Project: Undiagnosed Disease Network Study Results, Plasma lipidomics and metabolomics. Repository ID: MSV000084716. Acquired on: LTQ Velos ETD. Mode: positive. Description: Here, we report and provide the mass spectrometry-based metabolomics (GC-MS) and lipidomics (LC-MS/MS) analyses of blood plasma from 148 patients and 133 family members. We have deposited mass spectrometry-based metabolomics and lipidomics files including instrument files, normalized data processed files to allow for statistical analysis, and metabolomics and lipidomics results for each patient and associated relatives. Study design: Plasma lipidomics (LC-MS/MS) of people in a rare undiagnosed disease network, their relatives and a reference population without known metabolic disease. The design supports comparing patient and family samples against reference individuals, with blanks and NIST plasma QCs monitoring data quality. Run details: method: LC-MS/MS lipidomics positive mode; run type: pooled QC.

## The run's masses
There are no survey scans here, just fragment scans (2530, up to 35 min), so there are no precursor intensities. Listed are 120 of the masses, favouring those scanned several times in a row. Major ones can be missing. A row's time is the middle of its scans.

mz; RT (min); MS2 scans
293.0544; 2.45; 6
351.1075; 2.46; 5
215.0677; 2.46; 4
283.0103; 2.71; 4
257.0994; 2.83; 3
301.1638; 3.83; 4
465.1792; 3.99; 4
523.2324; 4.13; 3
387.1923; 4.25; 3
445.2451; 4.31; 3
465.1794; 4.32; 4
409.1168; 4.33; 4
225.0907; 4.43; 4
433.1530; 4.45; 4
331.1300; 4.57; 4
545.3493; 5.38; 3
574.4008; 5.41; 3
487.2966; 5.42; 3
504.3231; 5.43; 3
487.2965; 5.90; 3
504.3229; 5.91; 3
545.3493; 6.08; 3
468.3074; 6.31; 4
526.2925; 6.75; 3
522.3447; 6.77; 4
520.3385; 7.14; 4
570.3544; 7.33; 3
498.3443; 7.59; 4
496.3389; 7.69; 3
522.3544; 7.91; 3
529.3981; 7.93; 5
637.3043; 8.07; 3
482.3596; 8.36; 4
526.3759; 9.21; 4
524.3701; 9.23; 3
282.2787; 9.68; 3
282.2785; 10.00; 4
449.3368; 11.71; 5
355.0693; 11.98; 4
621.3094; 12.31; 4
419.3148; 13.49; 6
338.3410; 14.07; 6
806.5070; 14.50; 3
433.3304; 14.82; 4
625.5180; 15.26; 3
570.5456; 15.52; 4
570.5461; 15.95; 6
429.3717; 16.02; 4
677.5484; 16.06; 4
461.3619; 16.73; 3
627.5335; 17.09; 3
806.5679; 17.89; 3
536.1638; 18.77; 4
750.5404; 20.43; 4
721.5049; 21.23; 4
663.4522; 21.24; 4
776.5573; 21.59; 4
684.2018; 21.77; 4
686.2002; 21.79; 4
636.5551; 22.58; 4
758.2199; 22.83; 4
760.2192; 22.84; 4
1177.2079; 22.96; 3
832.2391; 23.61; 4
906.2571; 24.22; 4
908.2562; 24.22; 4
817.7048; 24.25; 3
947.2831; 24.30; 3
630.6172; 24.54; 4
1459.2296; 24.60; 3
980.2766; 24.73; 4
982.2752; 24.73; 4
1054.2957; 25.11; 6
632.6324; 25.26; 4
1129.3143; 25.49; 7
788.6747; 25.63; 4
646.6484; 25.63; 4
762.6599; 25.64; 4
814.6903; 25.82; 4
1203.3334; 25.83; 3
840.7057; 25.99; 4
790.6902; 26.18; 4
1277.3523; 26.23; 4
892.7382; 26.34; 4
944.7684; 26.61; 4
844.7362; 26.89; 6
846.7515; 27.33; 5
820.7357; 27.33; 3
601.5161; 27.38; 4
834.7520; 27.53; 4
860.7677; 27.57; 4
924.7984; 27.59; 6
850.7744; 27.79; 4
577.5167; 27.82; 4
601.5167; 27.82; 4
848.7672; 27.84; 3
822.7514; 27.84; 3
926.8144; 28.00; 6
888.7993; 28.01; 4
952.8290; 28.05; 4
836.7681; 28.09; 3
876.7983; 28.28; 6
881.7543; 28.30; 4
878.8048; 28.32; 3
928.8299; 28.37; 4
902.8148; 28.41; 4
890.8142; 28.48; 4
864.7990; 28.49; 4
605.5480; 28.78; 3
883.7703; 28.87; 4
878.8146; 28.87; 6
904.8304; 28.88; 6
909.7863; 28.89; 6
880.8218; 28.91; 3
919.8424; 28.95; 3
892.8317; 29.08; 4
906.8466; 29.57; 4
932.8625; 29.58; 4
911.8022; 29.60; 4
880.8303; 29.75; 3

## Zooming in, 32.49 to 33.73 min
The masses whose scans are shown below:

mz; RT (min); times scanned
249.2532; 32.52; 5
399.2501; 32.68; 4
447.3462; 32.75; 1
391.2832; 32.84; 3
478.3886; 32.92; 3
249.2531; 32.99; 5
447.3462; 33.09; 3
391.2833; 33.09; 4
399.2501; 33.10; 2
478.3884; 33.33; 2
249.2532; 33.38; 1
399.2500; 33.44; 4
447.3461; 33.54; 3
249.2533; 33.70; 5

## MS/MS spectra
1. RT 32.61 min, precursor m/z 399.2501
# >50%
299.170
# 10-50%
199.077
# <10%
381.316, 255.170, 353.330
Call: Composition C18H40O7P+; not identified further. This scan alone may not settle the call. Some main peaks are unassigned, so the spectrum may be mixed.

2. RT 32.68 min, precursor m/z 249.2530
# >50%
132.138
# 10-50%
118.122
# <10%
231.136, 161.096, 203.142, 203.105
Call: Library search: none. No formula scored well. By mass alone: 132.138 C7H18NO+, 118.122 C6H16NO+.

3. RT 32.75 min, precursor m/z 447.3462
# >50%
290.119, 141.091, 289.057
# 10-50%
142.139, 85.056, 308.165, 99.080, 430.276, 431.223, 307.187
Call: Best ion formula, uncertain: C28H47O4+. Some main peaks are unassigned, so the spectrum may be mixed.

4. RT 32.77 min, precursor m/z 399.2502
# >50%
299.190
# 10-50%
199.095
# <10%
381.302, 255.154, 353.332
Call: Composition C18H40O7P+; not identified further. This scan alone may not settle the call. Some main peaks are unassigned, so the spectrum may be mixed.

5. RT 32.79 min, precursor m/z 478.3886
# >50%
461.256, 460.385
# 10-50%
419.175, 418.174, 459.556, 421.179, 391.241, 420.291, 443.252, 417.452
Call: Composition C29H52NO4+; not identified further. This scan alone may not settle the call.

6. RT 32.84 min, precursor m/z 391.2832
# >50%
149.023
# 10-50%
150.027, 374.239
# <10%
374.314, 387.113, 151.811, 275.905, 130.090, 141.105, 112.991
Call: Ion C24H39O4+, likely [M+H]+ of C24H38O4; structure open.
Candidates for C24H38O4 [M+H]+, with the chance of each:
  Dioctyl Phthalate, CCCCCCCCOC(=O)c1ccccc1C(=O)OCCCCCCCC 0.07
  Diisooctyl phthalate, CC(C)CCCCCOC(=O)c1ccccc1C(=O)OCCCCCC(C)C 0.06
  Di-n-2-propylpentylphthalate, CCCC(CCC)COC(=O)c1ccccc1C(=O)OCC(CCC)CCC 0.06
  not listed 0.81
Peak assignments:
  149.023 C8H5O3+

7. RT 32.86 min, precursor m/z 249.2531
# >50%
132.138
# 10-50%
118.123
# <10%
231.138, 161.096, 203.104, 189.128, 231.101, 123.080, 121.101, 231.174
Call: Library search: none. No formula scored well. By mass alone: 132.138 C7H18NO+, 118.123 C6H16NO+.

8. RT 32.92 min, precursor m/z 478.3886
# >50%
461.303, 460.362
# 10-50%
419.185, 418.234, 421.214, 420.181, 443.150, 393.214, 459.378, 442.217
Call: Best ion formula, uncertain: C29H52NO4+. This scan alone may not settle the call.

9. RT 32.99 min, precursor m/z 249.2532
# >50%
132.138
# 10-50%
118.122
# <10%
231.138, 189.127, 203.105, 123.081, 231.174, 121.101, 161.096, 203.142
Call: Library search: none. No formula scored well. By mass alone: 132.138 C7H18NO+, 118.122 C6H16NO+.

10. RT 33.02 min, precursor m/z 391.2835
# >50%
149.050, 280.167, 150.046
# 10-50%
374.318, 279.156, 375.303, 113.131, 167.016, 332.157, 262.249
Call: Ion C24H39O4+, likely [M+H]+ of C24H38O4; structure open.

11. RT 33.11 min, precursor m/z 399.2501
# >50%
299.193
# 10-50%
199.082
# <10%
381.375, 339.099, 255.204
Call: Composition C18H40O7P+; not identified further. This scan alone may not settle the call. Some main peaks are unassigned, so the spectrum may be mixed.

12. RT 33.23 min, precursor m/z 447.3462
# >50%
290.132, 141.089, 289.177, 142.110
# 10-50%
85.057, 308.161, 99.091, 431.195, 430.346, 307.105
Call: Best ion formula, uncertain: C28H47O4+. This scan alone may not settle the call. Some main peaks are unassigned, so the spectrum may be mixed.

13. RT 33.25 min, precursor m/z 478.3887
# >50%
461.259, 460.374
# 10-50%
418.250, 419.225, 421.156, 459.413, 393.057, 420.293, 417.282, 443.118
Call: Best ion formula, uncertain: C29H52NO4+. This scan alone may not settle the call.

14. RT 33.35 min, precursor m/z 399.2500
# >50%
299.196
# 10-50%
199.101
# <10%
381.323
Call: Composition C18H40O7P+; not identified further. This scan alone may not settle the call.

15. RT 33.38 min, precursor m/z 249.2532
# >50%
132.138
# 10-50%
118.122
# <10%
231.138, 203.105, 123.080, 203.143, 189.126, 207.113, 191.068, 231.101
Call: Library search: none. No formula scored well. By mass alone: 132.138 C7H18NO+, 118.122 C6H16NO+.

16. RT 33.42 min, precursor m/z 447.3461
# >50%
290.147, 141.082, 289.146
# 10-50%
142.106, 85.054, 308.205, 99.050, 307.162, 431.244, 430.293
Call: Best ion formula, uncertain: C28H47O4+. This scan alone may not settle the call. Some main peaks are unassigned, so the spectrum may be mixed.

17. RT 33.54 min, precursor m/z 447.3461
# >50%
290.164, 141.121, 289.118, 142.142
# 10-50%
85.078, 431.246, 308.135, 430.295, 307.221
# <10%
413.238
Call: Best ion formula, uncertain: C28H47O4+. This scan alone may not settle the call. Some main peaks are unassigned, so the spectrum may be mixed.

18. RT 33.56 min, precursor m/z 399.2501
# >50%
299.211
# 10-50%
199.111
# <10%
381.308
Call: Composition C18H40O7P+; not identified further. This scan alone may not settle the call.

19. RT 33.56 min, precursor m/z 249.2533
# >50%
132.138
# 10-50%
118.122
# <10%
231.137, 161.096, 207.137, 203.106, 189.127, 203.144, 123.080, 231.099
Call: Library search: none. No formula scored well. By mass alone: 132.138 C7H18NO+, 118.122 C6H16NO+.

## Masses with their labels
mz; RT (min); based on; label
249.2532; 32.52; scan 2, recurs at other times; unknown (perhaps background, or a peak's tail)
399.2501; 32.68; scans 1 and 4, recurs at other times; probably C18H40O7P+ (the spectrum may be mixed) (perhaps background, or a peak's tail)
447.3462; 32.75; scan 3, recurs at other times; tentatively C28H47O4+ (the spectrum may be mixed) (perhaps background, or a peak's tail)
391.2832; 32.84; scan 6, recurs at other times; probably C24H38O4 [M+H]+ (perhaps background, or a peak's tail)
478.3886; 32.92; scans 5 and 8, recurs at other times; probably C29H52NO4+ (perhaps background, or a peak's tail)
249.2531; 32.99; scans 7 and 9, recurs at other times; unknown (perhaps background, or a peak's tail)
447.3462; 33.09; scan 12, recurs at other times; tentatively C28H47O4+ (the spectrum may be mixed) (perhaps background, or a peak's tail)
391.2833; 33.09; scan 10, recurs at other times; probably C24H38O4 [M+H]+ (perhaps background, or a peak's tail)
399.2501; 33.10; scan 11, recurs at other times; probably C18H40O7P+ (the spectrum may be mixed) (perhaps background, or a peak's tail)
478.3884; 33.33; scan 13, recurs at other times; tentatively C29H52NO4+ (perhaps background, or a peak's tail)
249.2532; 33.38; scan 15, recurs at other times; unknown (perhaps background, or a peak's tail)
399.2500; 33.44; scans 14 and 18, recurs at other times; probably C18H40O7P+ (perhaps background, or a peak's tail)
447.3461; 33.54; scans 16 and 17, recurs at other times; tentatively C28H47O4+ (the spectrum may be mixed) (perhaps background, or a peak's tail)
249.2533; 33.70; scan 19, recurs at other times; unknown (perhaps background, or a peak's tail)